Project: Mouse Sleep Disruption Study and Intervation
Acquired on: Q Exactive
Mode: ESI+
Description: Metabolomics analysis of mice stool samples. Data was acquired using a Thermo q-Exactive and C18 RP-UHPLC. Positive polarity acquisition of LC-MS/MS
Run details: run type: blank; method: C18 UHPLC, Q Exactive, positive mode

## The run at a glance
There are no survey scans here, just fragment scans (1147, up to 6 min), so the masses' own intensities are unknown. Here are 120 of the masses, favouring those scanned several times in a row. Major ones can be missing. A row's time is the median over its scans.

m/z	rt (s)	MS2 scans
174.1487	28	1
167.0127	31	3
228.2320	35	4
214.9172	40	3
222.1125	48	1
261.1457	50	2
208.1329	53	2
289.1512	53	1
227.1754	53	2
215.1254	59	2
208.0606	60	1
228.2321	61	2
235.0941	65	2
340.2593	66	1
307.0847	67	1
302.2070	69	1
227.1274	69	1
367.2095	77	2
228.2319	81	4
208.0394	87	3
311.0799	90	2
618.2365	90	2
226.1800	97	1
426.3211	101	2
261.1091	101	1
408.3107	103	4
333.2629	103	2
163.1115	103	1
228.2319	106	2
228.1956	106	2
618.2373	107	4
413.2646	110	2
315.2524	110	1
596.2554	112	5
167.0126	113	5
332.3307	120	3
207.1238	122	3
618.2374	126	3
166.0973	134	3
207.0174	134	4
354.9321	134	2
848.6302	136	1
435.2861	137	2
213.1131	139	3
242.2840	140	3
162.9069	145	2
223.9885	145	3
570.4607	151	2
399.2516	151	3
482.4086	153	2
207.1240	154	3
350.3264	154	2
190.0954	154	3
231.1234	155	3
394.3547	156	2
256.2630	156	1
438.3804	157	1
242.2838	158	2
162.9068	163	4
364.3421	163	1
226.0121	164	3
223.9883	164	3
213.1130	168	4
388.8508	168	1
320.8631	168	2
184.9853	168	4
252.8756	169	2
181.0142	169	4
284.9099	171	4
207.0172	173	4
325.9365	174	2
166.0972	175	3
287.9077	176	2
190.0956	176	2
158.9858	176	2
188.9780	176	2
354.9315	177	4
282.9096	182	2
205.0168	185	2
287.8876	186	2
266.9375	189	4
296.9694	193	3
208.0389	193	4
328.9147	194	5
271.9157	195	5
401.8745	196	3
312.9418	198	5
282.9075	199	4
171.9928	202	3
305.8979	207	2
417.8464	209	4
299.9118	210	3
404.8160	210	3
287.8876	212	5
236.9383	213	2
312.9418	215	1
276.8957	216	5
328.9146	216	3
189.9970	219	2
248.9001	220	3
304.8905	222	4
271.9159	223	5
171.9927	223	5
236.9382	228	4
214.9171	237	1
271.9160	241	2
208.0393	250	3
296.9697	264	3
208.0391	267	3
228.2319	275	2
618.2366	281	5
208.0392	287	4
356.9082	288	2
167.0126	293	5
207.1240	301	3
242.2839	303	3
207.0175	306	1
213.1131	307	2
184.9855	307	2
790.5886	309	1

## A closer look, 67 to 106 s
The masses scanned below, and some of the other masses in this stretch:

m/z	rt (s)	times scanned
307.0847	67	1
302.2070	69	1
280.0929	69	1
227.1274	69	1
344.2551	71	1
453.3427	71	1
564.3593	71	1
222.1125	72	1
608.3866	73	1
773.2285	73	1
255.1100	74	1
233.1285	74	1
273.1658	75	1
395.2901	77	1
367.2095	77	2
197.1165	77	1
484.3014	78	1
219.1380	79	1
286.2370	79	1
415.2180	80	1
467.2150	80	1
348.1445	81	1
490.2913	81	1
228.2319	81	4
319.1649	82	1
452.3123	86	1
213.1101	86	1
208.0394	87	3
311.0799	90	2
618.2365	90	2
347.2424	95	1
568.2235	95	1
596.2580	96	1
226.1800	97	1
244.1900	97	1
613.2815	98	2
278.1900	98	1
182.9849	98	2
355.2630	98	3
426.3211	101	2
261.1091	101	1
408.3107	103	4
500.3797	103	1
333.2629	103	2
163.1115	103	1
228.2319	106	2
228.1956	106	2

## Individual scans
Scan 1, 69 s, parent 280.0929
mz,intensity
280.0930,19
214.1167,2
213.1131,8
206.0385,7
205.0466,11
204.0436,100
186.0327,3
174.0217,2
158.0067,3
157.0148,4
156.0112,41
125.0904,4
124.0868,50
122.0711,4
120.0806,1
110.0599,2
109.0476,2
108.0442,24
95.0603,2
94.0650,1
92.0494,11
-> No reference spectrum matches. No confident formula.

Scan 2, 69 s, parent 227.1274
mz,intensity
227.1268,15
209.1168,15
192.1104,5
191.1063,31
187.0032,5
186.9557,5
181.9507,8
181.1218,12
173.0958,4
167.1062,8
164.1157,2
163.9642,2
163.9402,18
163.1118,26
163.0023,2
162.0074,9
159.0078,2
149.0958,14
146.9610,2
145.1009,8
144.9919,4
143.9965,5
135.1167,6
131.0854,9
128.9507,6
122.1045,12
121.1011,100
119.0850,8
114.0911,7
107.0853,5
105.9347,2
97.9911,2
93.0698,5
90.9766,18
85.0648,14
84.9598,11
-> Likely formula C12H18O4 ([M+H]+, ion C12H19O4+). Confidence 0.89.
Candidates for C12H18O4 [M+H]+, with the chance of each: O=C(O)CC1CCC2C(CC(=O)O)CCC12, p=12%; 2-[3-(carboxymethyl)-2-bicyclo[2.2.2]octanyl]acetic acid, O=C(O)CC1C2CCC(CC2)C1CC(=O)O, p=6%; not listed, p=82%
Peak formulas, by exact mass: 227.1268: C12H19O4+ (precursor); 209.1168: C12H17O3+ (loss of H2O); 191.1063: C12H15O2+ (loss of 2 H2O); 181.1218: C11H17O2+ (loss of CH2O2); 167.1062: C10H15O2+ (loss of C2H4O2); 163.1118: C11H15O+ (loss of CH2O2 + H2O); 149.0958: C10H13O+ (loss of C2H6O3); 145.1009: C11H13+; 135.1167: C10H15+ (loss of C2H4O4); 131.0854: C10H11+; 121.1011: C9H13+; 119.0850: C9H11+; 107.0853: C8H11+; 93.0698: C7H9+; 85.0648: C5H9O+

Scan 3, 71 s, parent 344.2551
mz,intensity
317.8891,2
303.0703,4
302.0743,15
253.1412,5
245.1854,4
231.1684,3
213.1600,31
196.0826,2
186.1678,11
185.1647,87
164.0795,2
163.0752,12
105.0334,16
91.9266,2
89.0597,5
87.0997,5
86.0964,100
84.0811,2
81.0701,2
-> [M+H]+ of C17H33N3O4; a weak lead is Val-Leu-Ile, CCC(C)C(NC(=O)C(CC(C)C)NC(=O)C(N)C(C)C)C(=O)O or something close to it. Confidence 0.51.
Peak formulas, by exact mass: 213.1600: C11H21N2O2+; 185.1647: C10H21N2O+; 163.0752: C10H11O2+; 105.0334: C7H5O+; 86.0964: C5H12N+

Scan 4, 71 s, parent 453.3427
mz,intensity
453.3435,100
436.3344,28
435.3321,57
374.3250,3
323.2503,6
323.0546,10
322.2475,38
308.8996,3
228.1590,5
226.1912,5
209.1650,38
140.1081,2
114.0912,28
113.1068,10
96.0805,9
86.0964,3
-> Ion formula C24H45N4O4+; adduct and structure open. Confidence 0.98.
Peak formulas, by exact mass: 453.3435: C24H45N4O4+ (precursor); 435.3321: C24H43N4O3+ (loss of H2O); 322.2475: C18H32N3O2+; 228.1590: C12H22NO3+; 226.1912: C12H24N3O+; 209.1650: C12H21N2O+; 114.0912: C6H12NO+; 113.1068: C6H13N2+; 96.0805: C6H10N+; 86.0964: C5H12N+

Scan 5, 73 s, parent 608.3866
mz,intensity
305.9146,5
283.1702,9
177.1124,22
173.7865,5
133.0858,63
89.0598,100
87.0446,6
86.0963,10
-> HO-PEG13-OH, OCCOCCOCCOCCOCCOCCOCCOCCOCCOCCOCCOCCOCCO or a close isomer (C26H54O14, [M+NH4]+). Confidence 0.95.
Candidates for C26H54O14 [M+NH4]+, with the chance of each: HO-PEG13-OH, OCCOCCOCCOCCOCCOCCOCCOCCOCCOCCOCCOCCOCCO, p=48%; not listed, p=52%
Peak formulas, by exact mass: 177.1124: C8H17O4+; 133.0858: C6H13O3+; 89.0598: C4H9O2+; 87.0446: C4H7O2+

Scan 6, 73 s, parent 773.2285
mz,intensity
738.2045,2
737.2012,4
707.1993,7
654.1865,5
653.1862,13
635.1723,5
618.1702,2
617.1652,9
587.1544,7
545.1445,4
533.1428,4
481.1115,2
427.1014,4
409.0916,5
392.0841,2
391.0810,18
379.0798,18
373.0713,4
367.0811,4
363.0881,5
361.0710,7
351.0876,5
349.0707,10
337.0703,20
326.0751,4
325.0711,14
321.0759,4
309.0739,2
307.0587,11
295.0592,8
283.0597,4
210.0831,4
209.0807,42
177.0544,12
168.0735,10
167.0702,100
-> Likely formula C37H40O18 ([M+H]+, ion C37H41O18+). Confidence 0.96.
Candidates for C37H40O18 [M+H]+, with the chance of each: COc1cc(CCC(=O)OC2C(c3c(O)c(C4OC(CO)C(O)C(O)C4O)c(O)c4c(=O)cc(-c5ccc(O)cc5)oc34)OCC(O)C2O)cc(OC)c1O (in silico), p=10%; COc1cc(CCC(=O)OC2C(c3c(O)c(C4OC(CO)C(O)C(O)C4O)c4oc(-c5ccc(O)cc5)cc(=O)c4c3O)OCC(O)C2O)cc(OC)c1O (in silico), p=3%; not listed, p=87%
Peak formulas, by exact mass: 653.1862: C33H33O14+; 427.1014: C22H19O9+; 409.0916: C22H17O8+; 391.0810: C22H15O7+; 379.0798: C21H15O7+; 361.0710: C21H13O6+; 349.0707: C20H13O6+; 337.0703: C19H13O6+; 325.0711: C18H13O6+; 307.0587: C18H11O5+; 295.0592: C17H11O5+; 209.0807: C11H13O4+; 177.0544: C10H9O3+; 167.0702: C9H11O3+

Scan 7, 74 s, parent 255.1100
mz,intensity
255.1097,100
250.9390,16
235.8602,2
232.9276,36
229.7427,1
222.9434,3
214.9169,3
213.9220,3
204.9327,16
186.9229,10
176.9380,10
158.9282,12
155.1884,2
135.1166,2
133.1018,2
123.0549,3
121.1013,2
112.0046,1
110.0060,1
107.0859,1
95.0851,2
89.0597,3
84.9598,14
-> Ion formula C13H16N2NaO2+; adduct and structure open. Another ion of the same compound would help confirm this. Some main peaks are unassigned, so the spectrum may be mixed.

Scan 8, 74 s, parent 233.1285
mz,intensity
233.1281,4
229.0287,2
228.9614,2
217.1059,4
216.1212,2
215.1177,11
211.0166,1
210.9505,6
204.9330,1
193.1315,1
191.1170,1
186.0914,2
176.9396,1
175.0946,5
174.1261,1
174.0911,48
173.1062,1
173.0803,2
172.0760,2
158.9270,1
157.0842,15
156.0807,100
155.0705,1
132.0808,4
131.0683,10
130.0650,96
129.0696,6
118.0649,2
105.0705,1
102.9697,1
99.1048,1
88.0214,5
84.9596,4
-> Tentatively N-acetyl-l-tryptophanol, CC(=O)NC(CO)Cc1c[nH]c2ccccc12 (C13H16N2O2, [M+H]+). Confidence 0.62. Likely class: Indoles and derivatives.
Candidates for C13H16N2O2 [M+H]+, with the chance of each: N-acetyl-l-tryptophanol, CC(=O)NC(CO)Cc1c[nH]c2ccccc12, p=62%; not listed, p=38%
Peak formulas, by exact mass: 233.1281: C13H17N2O2+ (precursor); 215.1177: C13H15N2O+ (loss of H2O); 174.0911: C11H12NO+ (loss of C2H5NO); 156.0807: C11H10N+ (loss of C2H7NO2); 130.0650: C9H8N+; 129.0696: C10H9+

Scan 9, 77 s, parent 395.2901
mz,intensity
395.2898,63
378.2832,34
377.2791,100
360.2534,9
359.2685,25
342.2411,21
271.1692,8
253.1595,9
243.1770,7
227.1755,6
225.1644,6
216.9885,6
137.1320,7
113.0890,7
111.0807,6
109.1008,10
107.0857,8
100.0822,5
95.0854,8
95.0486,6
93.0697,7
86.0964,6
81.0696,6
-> Likely formula C22H38N2O4 ([M+H]+, ion C22H39N2O4+). Confidence 0.86.
Peak formulas, by exact mass: 395.2898: C22H39N2O4+ (precursor); 377.2791: C22H37N2O3+ (loss of H2O); 360.2534: C22H34NO3+ (loss of H2O + NH3); 359.2685: C22H35N2O2+ (loss of 2 H2O); 227.1755: C12H23N2O2+; 137.1320: C10H17+; 111.0807: C7H11O+; 109.1008: C8H13+; 107.0857: C8H11+; 95.0854: C7H11+; 95.0486: C6H7O+; 93.0697: C7H9+; 86.0964: C5H12N+; 81.0696: C6H9+

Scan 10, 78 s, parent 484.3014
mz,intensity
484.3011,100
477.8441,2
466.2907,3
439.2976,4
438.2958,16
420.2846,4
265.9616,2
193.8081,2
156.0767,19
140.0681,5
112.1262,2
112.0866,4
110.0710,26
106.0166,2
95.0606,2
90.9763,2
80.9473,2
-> Likely formula C24H41N3O7 ([M+H]+, ion C24H42N3O7+). Confidence 0.79.
Candidates for C24H41N3O7 [M+H]+, with the chance of each: CC(CCCCCCCCCC(=O)NC(Cc1cnc[nH]1)C(=O)O)OC1OC(C)C(O)CC1O (in silico), p=11%; not listed, p=89%
Peak formulas, by exact mass: 484.3011: C24H42N3O7+ (precursor); 466.2907: C24H40N3O6+ (loss of H2O); 438.2958: C23H40N3O5+ (loss of CH2O2); 420.2846: C23H38N3O4+ (loss of CH2O2 + H2O); 156.0767: C6H10N3O2+; 112.0866: C5H10N3+; 110.0710: C5H8N3+; 95.0606: C5H7N2+

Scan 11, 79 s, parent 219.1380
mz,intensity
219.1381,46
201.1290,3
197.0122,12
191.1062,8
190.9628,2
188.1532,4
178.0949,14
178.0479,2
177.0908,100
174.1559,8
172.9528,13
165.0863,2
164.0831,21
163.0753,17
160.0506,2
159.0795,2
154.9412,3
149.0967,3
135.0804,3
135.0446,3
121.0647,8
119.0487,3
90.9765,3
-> Ion formula C14H19O2+; adduct and structure open. Confidence 0.99.
Candidates for C14H18O2 [M+H]+, with the chance of each: 2,2,7,7-tetramethyl-3,6-dihydrofuro[3,2-g][1]benzofuran, CC1(C)Cc2ccc3c(c2O1)OC(C)(C)C3, p=23%; 2,2-dimethyl-7-(2-methylprop-2-enoxy)-3H-1-benzofuran, C=C(C)COc1cccc2c1OC(C)(C)C2, p=17%; not listed, p=60%
Peak formulas, by exact mass: 219.1381: C14H19O2+ (precursor); 191.1062: C12H15O2+ (loss of C2H4); 177.0908: C11H13O2+ (loss of C3H6); 164.0831: C10H12O2+•; 163.0753: C10H11O2+ (loss of C4H8); 121.0647: C8H9O+ (loss of C6H10O)

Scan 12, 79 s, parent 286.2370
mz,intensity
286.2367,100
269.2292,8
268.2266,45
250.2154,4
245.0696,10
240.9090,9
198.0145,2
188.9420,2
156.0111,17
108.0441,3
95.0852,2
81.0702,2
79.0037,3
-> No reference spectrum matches. No confident formula. Precursor loses H2O to 268.2266.

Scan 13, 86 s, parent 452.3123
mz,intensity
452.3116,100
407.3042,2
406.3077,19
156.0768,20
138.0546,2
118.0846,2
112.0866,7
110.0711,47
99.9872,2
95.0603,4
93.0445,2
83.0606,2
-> Likely formula C24H41N3O5 ([M+H]+, ion C24H42N3O5+). Confidence 0.94.
Candidates for C24H41N3O5 [M+H]+, with the chance of each: O=C(O)CCCCCCCCCCCCCCCCC(=O)NC(Cc1cnc[nH]1)C(=O)O (in silico), p=12%; O=C(CCCCCCCC1OC1CCCCCCCCO)NC(Cc1cnc[nH]1)C(=O)O (in silico), p=4%; not listed, p=84%
Peak formulas, by exact mass: 452.3116: C24H42N3O5+ (precursor); 156.0768: C6H10N3O2+; 138.0546: C7H8NO2+; 112.0866: C5H10N3+; 110.0711: C5H8N3+; 95.0603: C5H7N2+; 93.0445: C5H5N2+; 83.0606: C4H7N2+

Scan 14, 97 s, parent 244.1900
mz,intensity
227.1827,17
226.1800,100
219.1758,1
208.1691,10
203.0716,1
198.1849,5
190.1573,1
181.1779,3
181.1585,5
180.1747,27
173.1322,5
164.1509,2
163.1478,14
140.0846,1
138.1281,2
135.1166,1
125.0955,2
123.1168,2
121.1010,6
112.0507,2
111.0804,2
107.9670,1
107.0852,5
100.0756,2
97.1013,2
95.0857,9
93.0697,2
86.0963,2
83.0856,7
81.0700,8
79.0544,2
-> Likely formula C13H25NO3 ([M+H]+, ion C13H26NO3+). Confidence 0.97.
Candidates for C13H25NO3 [M+H]+, with the chance of each: 13-amino-13-oxotridecanoic acid, NC(=O)CCCCCCCCCCCC(=O)O (in silico), p=21%; not listed, p=79%
Peak formulas, by exact mass: 226.1800: C13H24NO2+ (loss of H2O); 208.1691: C13H22NO+ (loss of 2 H2O); 198.1849: C12H24NO+ (loss of CH2O2); 181.1585: C12H21O+ (loss of CH5NO2); 180.1747: C12H22N+ (loss of CH2O2 + H2O); 173.1322: C13H17+; 163.1478: C12H19+; 121.1010: C9H13+; 107.0852: C8H11+; 95.0857: C7H11+; 83.0856: C6H11+; 81.0700: C6H9+

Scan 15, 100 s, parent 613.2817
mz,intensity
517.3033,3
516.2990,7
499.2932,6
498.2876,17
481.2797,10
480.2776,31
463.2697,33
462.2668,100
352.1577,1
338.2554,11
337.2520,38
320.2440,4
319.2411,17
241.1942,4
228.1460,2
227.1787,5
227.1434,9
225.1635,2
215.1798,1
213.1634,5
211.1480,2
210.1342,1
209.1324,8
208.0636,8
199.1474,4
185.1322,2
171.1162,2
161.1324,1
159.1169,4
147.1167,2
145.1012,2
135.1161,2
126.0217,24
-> Ion formula C26H49N2O10S2+; adduct and structure open.

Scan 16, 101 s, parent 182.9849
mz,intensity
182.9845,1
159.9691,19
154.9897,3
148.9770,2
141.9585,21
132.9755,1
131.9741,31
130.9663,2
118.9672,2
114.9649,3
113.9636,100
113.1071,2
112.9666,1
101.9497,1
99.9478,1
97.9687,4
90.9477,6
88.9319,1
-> Reads as inorganic or metal-containing ion. Confidence 0.80.

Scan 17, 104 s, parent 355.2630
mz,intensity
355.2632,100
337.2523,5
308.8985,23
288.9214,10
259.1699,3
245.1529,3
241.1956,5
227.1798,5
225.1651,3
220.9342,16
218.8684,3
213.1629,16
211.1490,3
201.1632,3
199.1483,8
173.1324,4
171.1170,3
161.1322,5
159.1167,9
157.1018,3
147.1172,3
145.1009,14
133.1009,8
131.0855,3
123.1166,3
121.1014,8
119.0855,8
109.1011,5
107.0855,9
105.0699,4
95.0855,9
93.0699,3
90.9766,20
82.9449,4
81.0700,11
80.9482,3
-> Ion formula C24H35O2+; adduct and structure open. Confidence 1.00. Likely class: Steroids and steroid derivatives. May be an in-source fragment.
Peak formulas, by exact mass: 355.2632: C24H35O2+ (precursor); 337.2523: C24H33O+ (loss of H2O); 259.1699: C17H23O2+ (loss of C7H12); 245.1529: C16H21O2+; 241.1956: C18H25+; 227.1798: C17H23+; 213.1629: C16H21+; 201.1632: C15H21+; 199.1483: C15H19+; 173.1324: C13H17+; 171.1170: C13H15+; 161.1322: C12H17+; 159.1167: C12H15+; 157.1018: C12H13+; 147.1172: C11H15+; 145.1009: C11H13+; 133.1009: C10H13+; 131.0855: C10H11+; 123.1166: C9H15+; 121.1014: C9H13+; 119.0855: C9H11+; 109.1011: C8H13+; 107.0855: C8H11+; 105.0699: C8H9+; 95.0855: C7H11+; 93.0699: C7H9+; 81.0700: C6H9+

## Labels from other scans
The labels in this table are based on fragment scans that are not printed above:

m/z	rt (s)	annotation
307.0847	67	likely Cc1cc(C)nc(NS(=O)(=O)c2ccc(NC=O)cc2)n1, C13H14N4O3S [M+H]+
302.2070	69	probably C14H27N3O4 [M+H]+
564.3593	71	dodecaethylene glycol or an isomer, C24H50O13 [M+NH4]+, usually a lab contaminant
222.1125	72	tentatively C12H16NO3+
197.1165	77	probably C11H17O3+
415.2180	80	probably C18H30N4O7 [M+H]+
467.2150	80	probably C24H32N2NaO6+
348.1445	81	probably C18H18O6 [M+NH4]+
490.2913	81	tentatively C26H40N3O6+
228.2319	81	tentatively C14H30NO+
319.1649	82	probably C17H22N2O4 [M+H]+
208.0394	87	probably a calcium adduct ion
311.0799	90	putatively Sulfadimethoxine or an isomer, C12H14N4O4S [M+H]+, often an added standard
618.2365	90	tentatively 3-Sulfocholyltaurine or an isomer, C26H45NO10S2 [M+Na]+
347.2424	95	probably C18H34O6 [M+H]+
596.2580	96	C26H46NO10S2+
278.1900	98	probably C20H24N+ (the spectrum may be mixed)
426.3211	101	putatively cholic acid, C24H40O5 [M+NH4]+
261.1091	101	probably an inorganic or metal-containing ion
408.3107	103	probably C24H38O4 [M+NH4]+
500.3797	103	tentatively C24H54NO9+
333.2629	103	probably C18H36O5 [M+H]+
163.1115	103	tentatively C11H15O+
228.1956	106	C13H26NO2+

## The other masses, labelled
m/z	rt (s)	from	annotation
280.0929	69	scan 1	no label
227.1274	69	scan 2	probably C12H18O4 [M+H]+
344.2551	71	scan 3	tentatively Val-Leu-Ile or an isomer, C17H33N3O4 [M+H]+
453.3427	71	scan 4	C24H45N4O4+
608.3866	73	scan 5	HO-PEG13-OH or an isomer, C26H54O14 [M+NH4]+, usually a lab contaminant
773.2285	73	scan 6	probably C37H40O18 [M+H]+
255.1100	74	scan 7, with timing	probably [M+Na]+ of the molecule that gives 233.1285 (tentatively N-acetyl-l-tryptophanol)
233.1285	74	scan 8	tentatively N-acetyl-l-tryptophanol, C13H16N2O2 [M+H]+
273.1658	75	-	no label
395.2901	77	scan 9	probably C22H38N2O4 [M+H]+
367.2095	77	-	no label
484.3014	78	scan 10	probably C24H41N3O7 [M+H]+
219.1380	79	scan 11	C14H19O2+
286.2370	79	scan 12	no label
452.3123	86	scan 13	probably C24H41N3O5 [M+H]+
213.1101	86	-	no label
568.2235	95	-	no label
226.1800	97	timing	probably [M+H-H2O]+ of the molecule that gives 244.1900 (C13H25NO3)
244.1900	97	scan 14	probably C13H25NO3 [M+H]+
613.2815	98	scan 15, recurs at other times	probably C26H49N2O10S2+ (perhaps background, or a peak's tail)
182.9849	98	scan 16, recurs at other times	probably an inorganic or metal-containing ion (perhaps background, or a peak's tail)
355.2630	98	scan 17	C24H35O2+
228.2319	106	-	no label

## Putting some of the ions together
- At 74 s, 2 masses probably come from one molecule, tentatively N-acetyl-l-tryptophanol (C13H16N2O2): 233.1285 [M+H]+ and 255.1100 [M+Na]+.
- At 97 s, 2 masses probably come from one molecule, C13H25NO3: 244.1900 [M+H]+ and 226.1800 [M+H-H2O]+.